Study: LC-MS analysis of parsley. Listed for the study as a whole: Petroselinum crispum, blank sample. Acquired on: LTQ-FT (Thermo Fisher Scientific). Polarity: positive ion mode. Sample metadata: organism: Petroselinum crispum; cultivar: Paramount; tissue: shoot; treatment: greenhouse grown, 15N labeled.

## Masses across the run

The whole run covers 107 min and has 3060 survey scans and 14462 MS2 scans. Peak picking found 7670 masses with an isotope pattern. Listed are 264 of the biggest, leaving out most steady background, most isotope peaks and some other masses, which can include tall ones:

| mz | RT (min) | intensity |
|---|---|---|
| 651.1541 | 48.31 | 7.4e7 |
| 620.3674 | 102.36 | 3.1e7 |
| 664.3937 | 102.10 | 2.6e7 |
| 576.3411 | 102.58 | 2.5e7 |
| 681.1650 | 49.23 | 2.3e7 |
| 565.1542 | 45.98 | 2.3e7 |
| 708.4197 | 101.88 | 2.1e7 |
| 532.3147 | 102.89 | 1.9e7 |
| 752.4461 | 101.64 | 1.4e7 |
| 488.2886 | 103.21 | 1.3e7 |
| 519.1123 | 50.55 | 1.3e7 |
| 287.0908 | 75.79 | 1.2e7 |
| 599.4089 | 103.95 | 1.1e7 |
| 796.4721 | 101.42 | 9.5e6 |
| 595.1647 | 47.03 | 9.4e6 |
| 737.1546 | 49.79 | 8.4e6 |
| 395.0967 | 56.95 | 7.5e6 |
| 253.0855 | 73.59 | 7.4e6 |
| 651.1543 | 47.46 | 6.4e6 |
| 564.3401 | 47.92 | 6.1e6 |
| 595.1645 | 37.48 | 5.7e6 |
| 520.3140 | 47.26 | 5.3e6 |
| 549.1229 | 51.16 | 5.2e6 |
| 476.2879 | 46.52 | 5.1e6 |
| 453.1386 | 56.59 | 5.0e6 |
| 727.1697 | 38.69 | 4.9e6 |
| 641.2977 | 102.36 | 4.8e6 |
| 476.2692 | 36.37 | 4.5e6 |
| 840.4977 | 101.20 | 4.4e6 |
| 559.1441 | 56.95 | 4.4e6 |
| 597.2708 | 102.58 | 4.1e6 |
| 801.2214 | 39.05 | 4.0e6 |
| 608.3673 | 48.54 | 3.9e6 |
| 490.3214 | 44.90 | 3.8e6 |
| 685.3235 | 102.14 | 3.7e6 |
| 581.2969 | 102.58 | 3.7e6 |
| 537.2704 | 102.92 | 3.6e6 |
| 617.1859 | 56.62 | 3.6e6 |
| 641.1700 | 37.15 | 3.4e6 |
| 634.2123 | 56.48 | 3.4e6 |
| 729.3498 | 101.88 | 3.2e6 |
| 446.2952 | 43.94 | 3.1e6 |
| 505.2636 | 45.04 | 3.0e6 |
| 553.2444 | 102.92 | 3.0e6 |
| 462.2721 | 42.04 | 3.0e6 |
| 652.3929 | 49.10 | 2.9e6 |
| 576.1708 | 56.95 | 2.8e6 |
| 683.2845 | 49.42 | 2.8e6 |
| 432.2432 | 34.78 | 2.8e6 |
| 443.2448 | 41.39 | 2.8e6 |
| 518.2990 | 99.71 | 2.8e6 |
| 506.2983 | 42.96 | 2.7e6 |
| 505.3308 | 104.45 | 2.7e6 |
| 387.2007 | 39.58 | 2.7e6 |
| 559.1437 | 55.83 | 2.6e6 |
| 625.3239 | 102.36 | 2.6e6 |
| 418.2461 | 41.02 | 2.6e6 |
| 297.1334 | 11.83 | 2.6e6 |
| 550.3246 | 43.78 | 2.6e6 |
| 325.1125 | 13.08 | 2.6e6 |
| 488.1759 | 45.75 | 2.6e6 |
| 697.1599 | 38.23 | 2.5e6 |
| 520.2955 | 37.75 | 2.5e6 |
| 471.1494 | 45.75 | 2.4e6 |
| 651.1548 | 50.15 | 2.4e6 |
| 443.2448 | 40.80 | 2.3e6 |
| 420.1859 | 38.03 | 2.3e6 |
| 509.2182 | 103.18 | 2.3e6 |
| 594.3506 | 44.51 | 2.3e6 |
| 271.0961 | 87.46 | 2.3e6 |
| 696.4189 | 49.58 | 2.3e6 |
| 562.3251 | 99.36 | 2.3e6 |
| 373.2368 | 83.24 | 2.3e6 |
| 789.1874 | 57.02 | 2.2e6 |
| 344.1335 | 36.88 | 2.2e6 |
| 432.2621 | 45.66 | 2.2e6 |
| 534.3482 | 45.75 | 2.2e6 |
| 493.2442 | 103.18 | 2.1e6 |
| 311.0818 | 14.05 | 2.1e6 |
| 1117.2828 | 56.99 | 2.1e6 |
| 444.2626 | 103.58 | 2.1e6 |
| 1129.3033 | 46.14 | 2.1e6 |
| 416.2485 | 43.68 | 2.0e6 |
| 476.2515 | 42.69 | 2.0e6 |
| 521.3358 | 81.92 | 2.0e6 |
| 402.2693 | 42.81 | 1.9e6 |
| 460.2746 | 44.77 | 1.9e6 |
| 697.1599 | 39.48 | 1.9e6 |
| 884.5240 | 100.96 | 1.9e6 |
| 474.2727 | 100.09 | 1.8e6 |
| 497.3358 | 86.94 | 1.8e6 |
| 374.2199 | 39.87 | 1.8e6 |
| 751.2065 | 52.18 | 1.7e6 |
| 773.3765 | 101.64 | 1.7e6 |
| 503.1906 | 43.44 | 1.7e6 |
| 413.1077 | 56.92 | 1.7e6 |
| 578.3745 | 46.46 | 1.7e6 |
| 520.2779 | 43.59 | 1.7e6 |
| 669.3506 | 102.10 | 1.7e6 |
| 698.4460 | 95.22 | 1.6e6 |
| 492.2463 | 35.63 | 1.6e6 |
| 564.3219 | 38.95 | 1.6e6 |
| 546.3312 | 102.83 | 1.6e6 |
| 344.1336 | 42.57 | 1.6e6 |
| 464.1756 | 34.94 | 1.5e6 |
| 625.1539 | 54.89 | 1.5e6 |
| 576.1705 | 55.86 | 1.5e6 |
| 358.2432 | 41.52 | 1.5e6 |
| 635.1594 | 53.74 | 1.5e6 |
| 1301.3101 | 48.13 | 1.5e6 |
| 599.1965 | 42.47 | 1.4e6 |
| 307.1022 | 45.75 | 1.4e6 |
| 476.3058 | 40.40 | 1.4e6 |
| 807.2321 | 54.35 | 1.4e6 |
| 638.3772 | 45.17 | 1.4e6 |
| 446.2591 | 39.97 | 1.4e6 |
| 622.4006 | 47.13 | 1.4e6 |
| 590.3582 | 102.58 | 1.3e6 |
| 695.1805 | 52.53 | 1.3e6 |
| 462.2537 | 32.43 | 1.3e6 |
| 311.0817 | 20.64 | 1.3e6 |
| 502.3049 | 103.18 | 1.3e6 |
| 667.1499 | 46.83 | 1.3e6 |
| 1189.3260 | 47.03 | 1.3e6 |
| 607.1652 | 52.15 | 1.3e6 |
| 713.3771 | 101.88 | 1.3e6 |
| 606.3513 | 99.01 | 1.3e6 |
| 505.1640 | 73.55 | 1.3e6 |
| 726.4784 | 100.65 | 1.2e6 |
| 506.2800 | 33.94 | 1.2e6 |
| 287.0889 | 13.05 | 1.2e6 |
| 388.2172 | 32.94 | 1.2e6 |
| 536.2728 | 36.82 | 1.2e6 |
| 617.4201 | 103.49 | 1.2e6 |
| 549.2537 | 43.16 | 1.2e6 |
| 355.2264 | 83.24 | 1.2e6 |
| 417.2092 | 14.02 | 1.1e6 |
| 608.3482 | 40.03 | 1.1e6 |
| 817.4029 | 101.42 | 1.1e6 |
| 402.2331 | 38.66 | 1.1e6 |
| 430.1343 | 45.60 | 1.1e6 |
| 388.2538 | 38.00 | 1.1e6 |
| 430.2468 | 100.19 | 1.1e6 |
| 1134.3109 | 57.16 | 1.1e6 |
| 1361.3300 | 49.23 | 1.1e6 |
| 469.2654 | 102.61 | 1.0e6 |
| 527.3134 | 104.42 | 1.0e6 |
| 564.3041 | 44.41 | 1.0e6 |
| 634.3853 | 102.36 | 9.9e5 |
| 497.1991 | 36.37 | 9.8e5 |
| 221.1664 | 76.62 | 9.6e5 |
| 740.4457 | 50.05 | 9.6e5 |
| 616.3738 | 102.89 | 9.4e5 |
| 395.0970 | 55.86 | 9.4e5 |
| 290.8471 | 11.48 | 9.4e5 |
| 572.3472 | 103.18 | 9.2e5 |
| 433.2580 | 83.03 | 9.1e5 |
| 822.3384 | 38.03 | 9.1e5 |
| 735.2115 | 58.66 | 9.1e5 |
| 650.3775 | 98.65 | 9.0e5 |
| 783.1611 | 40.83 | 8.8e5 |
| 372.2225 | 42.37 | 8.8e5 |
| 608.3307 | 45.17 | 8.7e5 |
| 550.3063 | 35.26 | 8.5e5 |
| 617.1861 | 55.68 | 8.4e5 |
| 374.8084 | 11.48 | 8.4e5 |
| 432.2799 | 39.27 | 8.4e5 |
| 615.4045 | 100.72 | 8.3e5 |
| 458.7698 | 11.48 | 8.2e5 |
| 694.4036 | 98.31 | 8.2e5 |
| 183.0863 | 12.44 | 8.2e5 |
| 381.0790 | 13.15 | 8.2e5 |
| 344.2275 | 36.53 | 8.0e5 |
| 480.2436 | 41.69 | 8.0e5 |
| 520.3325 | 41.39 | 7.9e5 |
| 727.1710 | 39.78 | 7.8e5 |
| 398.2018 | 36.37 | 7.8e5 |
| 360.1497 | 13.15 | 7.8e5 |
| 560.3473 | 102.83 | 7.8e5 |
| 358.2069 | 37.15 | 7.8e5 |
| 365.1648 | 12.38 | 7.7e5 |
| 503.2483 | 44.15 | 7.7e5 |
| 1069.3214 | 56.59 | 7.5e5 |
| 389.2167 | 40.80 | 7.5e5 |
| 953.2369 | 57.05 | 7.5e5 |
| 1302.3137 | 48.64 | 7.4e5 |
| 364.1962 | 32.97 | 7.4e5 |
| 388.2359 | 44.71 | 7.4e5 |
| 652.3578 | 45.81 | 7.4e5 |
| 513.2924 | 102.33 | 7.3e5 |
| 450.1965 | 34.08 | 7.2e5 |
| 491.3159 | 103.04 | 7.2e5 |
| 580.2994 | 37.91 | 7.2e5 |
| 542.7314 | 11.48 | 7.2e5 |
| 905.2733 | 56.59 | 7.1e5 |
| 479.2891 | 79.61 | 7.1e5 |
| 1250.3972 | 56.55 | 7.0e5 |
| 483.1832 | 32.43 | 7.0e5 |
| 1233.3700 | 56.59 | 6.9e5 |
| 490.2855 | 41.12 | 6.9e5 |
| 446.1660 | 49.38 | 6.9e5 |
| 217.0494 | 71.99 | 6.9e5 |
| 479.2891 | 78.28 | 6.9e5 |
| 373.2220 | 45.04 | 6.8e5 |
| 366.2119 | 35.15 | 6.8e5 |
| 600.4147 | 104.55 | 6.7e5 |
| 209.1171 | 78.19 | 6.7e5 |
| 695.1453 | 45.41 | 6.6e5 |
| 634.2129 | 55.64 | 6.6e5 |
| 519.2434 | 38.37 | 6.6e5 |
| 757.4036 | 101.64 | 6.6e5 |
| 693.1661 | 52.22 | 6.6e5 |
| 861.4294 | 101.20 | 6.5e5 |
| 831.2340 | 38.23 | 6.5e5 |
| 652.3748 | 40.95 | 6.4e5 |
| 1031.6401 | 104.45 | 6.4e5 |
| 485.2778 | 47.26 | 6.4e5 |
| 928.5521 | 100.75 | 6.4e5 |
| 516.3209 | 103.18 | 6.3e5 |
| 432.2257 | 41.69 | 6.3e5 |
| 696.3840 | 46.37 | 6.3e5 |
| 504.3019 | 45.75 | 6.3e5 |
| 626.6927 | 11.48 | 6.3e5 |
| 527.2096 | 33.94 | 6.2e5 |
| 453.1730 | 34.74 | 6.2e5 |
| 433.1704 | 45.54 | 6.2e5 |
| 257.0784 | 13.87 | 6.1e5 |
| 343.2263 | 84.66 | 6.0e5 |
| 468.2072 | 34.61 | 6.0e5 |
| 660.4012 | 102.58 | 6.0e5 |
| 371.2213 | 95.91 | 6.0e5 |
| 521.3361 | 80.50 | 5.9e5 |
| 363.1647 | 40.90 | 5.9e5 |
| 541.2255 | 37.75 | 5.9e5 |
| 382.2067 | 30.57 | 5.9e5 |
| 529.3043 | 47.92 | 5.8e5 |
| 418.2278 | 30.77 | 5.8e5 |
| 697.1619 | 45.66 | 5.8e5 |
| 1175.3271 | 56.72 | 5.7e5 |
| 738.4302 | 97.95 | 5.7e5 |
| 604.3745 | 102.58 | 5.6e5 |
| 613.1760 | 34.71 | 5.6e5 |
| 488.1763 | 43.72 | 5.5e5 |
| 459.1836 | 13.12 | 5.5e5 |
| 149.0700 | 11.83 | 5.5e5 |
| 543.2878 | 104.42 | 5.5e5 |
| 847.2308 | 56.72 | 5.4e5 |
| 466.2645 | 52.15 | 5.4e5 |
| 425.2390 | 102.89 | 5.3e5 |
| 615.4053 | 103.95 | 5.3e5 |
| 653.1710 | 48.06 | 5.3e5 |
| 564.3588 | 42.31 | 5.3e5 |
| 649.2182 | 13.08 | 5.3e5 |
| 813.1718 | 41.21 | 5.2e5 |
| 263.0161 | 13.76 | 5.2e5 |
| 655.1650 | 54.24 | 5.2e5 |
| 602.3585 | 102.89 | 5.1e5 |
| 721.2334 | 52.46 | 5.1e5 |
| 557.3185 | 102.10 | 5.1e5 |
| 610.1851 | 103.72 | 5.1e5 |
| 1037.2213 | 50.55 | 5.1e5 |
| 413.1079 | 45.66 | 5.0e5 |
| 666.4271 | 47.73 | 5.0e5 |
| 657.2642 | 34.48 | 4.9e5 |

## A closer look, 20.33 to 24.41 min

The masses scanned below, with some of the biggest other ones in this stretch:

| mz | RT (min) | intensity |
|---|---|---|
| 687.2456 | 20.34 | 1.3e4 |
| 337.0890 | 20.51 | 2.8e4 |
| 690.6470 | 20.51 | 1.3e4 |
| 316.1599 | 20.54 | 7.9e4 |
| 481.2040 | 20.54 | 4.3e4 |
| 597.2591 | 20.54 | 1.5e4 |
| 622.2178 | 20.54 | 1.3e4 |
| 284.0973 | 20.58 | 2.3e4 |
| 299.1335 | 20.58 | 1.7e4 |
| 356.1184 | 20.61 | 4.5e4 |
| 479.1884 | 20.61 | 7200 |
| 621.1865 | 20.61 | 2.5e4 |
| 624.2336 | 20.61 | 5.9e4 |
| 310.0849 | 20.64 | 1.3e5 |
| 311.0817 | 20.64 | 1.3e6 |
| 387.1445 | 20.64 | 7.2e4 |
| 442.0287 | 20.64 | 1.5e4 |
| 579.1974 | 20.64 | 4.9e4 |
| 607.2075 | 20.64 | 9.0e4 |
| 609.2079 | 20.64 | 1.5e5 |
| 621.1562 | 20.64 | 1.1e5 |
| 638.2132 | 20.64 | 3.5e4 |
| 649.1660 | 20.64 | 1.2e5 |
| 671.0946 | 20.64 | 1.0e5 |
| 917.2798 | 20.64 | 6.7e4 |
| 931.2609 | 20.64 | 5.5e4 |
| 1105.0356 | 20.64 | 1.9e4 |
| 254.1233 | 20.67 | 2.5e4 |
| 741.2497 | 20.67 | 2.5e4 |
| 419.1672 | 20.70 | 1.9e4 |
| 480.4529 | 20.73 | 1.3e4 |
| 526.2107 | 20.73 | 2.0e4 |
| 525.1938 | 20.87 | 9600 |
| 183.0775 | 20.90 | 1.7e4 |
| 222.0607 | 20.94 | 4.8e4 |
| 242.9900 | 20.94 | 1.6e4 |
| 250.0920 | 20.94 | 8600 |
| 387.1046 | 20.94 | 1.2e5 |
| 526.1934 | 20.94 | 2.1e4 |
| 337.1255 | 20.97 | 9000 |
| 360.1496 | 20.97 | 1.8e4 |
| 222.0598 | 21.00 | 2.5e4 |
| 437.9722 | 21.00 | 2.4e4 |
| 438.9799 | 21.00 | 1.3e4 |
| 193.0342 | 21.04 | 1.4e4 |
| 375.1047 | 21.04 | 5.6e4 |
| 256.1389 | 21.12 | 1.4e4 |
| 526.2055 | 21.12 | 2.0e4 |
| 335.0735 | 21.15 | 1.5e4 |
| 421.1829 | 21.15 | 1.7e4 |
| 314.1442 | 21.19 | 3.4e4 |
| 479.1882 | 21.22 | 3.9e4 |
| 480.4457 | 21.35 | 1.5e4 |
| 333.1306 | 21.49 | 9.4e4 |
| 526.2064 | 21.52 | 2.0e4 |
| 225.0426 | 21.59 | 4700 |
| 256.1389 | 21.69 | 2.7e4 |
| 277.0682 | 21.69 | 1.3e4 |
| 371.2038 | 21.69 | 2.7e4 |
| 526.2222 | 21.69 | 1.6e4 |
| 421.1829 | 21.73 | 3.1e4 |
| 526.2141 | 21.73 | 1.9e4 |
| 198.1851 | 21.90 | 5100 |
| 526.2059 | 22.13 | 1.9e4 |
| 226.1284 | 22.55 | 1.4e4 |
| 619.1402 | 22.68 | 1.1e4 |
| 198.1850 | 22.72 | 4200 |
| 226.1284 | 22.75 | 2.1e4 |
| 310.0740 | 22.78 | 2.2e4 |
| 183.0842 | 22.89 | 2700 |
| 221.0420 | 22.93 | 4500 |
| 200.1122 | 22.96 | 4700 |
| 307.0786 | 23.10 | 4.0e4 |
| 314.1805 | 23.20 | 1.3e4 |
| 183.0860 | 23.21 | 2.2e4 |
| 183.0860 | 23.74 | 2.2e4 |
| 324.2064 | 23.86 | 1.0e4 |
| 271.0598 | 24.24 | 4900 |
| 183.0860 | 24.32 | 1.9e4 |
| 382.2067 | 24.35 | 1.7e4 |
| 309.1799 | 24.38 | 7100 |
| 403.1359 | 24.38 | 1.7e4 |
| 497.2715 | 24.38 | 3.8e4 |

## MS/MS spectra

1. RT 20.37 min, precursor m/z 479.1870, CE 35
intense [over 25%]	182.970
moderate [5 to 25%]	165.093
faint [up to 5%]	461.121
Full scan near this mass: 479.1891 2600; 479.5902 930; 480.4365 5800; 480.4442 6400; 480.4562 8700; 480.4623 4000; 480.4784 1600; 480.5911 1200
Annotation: Formula: undetermined. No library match.

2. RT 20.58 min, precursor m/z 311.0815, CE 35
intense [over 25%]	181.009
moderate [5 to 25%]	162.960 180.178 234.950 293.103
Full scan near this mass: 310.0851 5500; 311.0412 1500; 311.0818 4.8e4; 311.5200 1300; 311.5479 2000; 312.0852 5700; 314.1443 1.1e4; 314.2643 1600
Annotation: Ion formula probably C12H15N4O4S+. A better scan would help confirm this. Some main peaks are unassigned, so the spectrum may be mixed.

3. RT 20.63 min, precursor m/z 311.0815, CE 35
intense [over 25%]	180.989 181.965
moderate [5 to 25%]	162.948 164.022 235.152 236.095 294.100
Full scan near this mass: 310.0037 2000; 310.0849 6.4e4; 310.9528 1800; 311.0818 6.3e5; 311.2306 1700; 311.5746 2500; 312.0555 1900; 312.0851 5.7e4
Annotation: Ion formula probably C12H15N4O4S+. A better scan would help confirm this. Some main peaks are unassigned, so the spectrum may be mixed.

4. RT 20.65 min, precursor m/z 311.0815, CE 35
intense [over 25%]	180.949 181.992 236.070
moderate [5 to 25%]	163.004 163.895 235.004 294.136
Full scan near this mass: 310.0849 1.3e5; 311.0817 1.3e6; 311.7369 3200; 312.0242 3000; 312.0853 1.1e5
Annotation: Ion formula probably C12H15N4O4S+. A better scan would help confirm this.

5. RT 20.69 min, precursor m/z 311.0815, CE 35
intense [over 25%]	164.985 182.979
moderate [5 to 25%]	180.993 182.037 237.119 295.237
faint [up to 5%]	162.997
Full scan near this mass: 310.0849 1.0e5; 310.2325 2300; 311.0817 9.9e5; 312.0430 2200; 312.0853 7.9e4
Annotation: Ion formula probably C12H15N4O4S+. A better scan would help confirm this. Some main peaks are unassigned, so the spectrum may be mixed.

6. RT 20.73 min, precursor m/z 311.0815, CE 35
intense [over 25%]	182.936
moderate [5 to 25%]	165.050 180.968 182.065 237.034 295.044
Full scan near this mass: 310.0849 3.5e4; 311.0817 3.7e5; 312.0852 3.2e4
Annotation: Ion formula probably C12H15N4O4S+. A better scan would help confirm this. Some main peaks are unassigned, so the spectrum may be mixed.

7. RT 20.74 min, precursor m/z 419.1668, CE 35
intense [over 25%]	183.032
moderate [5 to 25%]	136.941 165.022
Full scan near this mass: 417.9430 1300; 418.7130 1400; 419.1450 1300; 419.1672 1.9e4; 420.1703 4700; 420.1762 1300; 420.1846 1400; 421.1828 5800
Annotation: Candidate ion formulas, none certain: C18H31N2O5S2+, score 0.18. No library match.

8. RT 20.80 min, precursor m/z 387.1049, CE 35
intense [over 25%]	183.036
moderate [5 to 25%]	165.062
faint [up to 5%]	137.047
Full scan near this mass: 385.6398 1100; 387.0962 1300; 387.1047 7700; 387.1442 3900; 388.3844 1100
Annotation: Formula: undetermined. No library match.

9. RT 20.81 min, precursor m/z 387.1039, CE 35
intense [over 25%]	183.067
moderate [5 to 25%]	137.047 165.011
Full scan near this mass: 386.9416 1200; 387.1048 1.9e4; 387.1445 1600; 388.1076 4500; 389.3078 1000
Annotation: Candidate ion formulas, none certain: C19H20ClN4OS+, score 0.26. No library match.

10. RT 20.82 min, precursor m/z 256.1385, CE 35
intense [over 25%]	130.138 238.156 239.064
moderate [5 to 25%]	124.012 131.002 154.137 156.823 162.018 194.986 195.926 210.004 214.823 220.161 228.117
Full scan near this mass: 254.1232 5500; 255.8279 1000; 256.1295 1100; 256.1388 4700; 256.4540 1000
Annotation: Neutral losses: HCl to 220.161. Formula: undetermined. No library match.

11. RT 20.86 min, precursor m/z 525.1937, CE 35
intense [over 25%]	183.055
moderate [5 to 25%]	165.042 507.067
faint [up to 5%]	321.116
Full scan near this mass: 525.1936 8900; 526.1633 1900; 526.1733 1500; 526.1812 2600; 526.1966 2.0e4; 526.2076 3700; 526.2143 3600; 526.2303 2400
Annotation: Formula: undetermined. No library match.

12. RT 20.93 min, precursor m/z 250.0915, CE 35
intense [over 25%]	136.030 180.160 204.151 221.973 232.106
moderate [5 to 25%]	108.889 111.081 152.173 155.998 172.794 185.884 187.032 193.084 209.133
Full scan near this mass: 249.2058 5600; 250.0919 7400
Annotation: Formula: undetermined. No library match.

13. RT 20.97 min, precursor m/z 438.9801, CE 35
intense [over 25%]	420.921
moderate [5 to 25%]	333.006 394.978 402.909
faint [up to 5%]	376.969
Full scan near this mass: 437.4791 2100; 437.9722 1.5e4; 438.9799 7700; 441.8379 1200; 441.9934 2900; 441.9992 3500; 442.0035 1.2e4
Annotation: Reads as inorganic or metal-containing ion.

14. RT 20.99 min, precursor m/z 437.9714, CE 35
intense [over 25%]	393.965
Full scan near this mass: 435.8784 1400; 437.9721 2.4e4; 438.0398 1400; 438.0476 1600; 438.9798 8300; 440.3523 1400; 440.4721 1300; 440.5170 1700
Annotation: Reads as inorganic or metal-containing ion.

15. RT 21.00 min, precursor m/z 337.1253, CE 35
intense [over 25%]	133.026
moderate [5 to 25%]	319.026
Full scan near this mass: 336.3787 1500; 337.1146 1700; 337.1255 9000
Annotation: Candidate ion formulas, none certain: C15H22NaO7+, score 0.24. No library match.

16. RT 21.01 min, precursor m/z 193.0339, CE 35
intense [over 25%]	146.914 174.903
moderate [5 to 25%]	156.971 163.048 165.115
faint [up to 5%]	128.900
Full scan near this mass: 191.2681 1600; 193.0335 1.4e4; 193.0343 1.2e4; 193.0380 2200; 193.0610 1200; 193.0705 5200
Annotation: Reads as inorganic or metal-containing ion. The spectrum may be mixed.

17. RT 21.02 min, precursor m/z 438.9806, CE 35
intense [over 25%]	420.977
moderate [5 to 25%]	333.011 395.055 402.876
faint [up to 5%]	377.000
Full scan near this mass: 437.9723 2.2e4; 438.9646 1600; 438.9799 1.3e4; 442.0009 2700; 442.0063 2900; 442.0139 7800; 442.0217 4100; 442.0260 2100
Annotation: Reads as inorganic or metal-containing ion. A better scan would help confirm this.

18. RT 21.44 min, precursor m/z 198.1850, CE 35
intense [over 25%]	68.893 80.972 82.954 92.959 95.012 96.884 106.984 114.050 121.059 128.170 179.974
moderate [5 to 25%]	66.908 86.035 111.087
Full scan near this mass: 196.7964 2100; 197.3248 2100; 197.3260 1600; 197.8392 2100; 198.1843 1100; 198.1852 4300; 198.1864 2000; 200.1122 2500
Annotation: Ion formula probably C12H24NO+. Some main peaks are unassigned, so the spectrum may be mixed. The spectrum may be mixed.

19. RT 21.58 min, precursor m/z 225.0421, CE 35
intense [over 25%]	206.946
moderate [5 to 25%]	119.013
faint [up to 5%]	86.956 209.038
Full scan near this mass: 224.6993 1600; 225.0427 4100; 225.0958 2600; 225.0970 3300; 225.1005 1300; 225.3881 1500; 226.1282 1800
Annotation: Reads as inorganic or metal-containing ion. The spectrum may be mixed.

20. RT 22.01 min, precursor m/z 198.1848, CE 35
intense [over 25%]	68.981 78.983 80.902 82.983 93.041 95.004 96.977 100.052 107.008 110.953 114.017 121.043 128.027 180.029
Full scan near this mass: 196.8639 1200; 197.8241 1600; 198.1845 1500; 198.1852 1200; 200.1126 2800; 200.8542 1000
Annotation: Ion formula probably C12H24NO+. Some main peaks are unassigned, so the spectrum may be mixed. The spectrum may be mixed.

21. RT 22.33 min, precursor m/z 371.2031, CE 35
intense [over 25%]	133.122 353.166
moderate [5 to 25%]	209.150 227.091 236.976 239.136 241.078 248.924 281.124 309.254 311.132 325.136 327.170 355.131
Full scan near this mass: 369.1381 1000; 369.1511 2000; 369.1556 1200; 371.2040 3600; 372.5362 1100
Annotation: Neutral losses: C6H10O5 to 209.150. Formula: undetermined. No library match.

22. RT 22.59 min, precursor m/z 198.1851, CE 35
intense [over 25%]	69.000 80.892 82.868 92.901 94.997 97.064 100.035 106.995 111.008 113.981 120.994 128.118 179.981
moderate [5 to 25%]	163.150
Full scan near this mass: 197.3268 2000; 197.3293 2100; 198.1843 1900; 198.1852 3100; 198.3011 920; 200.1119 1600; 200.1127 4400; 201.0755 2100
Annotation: Ion formula probably C12H24NO+. Some main peaks are unassigned, so the spectrum may be mixed.

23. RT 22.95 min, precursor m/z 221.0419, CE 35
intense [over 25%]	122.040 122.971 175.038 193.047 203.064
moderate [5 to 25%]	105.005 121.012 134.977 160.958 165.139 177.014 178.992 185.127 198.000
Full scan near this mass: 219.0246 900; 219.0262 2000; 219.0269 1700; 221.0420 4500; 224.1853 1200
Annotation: Neutral losses: CO to 193.047, CH2O2 to 175.038. Formula: undetermined. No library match.

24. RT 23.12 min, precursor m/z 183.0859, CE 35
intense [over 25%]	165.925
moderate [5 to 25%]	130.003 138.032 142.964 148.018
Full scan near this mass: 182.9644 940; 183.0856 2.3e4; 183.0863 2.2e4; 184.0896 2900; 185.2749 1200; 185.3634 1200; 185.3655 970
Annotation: Ion formula probably C6H15O6+. A better scan would help confirm this. Some main peaks are unassigned, so the spectrum may be mixed. The spectrum may be mixed.

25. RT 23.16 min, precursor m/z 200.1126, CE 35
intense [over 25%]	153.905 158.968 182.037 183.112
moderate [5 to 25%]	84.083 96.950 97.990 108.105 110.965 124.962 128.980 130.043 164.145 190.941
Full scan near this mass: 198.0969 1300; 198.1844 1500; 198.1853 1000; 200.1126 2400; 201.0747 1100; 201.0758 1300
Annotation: Ion formula probably C6H18NO6+. This ion alone may not settle the call. Some main peaks are unassigned, so the spectrum may be mixed.

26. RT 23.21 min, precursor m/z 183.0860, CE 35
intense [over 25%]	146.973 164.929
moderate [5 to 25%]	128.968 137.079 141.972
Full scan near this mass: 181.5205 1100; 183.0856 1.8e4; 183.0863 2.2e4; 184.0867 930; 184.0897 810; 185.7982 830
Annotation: Ion formula probably C6H15O6+. Some main peaks are unassigned, so the spectrum may be mixed.

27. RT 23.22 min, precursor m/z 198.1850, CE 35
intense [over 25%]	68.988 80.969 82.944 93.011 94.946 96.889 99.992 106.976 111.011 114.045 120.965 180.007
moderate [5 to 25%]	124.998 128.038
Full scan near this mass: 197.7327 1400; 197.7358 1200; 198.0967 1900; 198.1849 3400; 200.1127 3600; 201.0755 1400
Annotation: Ion formula probably C12H24NO+. Some main peaks are unassigned, so the spectrum may be mixed. The spectrum may be mixed.

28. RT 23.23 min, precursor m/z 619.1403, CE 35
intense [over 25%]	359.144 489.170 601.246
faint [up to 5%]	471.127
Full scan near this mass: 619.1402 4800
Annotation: Candidate ion formulas, none certain: C28H31N2O10S2+, score 0.12. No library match.

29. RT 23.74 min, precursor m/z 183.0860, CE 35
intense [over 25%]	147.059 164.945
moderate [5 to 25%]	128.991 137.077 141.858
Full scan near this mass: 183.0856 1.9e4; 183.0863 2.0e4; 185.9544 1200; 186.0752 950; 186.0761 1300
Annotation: Ion formula probably C6H15O6+. Some main peaks are unassigned, so the spectrum may be mixed. The spectrum may be mixed.

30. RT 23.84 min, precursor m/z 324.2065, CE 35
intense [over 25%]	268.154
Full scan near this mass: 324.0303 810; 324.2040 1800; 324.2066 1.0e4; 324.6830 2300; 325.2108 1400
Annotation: Ion formula probably C20H26N3O+. A better scan would help confirm this. Some main peaks are unassigned, so the spectrum may be mixed.

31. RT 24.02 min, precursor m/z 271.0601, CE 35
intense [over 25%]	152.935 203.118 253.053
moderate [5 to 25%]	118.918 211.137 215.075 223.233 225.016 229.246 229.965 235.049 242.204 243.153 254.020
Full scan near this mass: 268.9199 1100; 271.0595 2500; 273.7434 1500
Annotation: Ion formula probably C15H11O5+. Some main peaks are unassigned, so the spectrum may be mixed.

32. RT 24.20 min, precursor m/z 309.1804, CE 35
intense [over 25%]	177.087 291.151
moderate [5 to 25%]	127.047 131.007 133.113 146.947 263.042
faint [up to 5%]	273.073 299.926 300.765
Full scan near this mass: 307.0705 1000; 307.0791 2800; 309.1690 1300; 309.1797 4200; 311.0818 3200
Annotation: Ion formula probably C16H25N2O4+.
Annotated peaks: 177.087 C6H13N2O4+

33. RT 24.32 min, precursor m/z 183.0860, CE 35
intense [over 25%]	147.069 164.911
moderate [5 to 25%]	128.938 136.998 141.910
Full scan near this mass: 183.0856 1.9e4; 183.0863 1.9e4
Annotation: Ion formula probably C6H15O6+. Some main peaks are unassigned, so the spectrum may be mixed. The spectrum may be mixed.

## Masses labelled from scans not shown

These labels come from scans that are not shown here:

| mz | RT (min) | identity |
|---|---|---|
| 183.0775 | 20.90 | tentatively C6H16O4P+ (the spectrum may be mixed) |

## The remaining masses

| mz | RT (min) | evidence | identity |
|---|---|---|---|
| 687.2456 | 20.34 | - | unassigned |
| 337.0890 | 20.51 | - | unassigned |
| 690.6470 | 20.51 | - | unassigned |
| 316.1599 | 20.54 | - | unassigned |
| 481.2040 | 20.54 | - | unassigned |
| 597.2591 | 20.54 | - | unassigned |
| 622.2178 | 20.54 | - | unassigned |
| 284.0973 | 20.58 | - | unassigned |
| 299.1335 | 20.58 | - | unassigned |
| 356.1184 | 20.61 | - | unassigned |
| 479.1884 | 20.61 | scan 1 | unassigned |
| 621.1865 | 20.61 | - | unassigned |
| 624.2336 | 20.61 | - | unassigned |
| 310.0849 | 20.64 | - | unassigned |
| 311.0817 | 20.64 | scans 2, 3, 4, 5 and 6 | tentatively C12H15N4O4S+ (the spectrum may be mixed) |
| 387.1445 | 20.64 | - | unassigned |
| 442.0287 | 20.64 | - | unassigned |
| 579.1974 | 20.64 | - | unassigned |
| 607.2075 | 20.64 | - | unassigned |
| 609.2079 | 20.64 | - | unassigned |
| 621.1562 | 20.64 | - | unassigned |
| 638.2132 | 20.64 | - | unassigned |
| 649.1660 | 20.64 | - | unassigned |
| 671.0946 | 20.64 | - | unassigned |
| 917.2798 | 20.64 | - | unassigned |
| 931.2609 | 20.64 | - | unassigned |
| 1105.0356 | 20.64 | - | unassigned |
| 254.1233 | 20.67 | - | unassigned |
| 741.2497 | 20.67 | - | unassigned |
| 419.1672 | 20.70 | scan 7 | unassigned |
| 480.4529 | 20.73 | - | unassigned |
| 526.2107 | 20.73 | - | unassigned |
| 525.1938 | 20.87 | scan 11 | unassigned |
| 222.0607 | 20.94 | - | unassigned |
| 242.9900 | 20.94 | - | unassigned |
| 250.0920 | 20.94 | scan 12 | unassigned |
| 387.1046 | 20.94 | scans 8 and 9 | unassigned |
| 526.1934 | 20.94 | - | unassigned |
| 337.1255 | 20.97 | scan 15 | unassigned |
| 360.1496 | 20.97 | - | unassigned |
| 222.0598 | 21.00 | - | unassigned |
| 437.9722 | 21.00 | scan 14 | probably an inorganic or metal-containing ion |
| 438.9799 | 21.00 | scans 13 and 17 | probably an inorganic or metal-containing ion |
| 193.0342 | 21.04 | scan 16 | probably an inorganic or metal-containing ion |
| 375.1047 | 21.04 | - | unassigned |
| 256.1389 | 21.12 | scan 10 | unassigned |
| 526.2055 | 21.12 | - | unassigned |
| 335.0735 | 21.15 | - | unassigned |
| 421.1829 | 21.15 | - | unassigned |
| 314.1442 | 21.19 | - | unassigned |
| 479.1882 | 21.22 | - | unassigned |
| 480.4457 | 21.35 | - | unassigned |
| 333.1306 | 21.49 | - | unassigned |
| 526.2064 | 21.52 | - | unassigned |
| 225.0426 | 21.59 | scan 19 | probably an inorganic or metal-containing ion |
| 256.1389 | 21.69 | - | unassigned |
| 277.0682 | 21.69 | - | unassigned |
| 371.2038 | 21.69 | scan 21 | unassigned |
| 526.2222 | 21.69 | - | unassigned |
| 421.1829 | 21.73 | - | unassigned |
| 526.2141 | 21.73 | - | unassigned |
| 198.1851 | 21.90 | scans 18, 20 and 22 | tentatively C12H24NO+ (the spectrum may be mixed) |
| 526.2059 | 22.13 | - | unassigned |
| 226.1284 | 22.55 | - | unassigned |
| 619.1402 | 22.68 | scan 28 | unassigned |
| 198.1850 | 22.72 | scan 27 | tentatively C12H24NO+ (the spectrum may be mixed) |
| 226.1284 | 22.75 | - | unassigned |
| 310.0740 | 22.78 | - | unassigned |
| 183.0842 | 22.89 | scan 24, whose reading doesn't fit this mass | unassigned |
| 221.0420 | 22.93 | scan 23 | unassigned |
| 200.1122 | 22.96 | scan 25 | tentatively C6H18NO6+ (the spectrum may be mixed) |
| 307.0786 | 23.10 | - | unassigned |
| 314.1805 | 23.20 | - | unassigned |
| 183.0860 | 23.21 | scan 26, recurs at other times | tentatively C6H15O6+ (the spectrum may be mixed) (perhaps background, or a peak's tail) |
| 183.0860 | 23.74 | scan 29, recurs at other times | tentatively C6H15O6+ (the spectrum may be mixed) (perhaps background, or a peak's tail) |
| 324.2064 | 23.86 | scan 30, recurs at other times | tentatively C20H26N3O+ (the spectrum may be mixed) (perhaps background, or a peak's tail) |
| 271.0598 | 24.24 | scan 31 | tentatively C15H11O5+ (the spectrum may be mixed) |
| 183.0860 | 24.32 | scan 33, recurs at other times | tentatively C6H15O6+ (the spectrum may be mixed) (perhaps background, or a peak's tail) |
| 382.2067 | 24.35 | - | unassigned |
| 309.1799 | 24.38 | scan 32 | tentatively C16H25N2O4+ |
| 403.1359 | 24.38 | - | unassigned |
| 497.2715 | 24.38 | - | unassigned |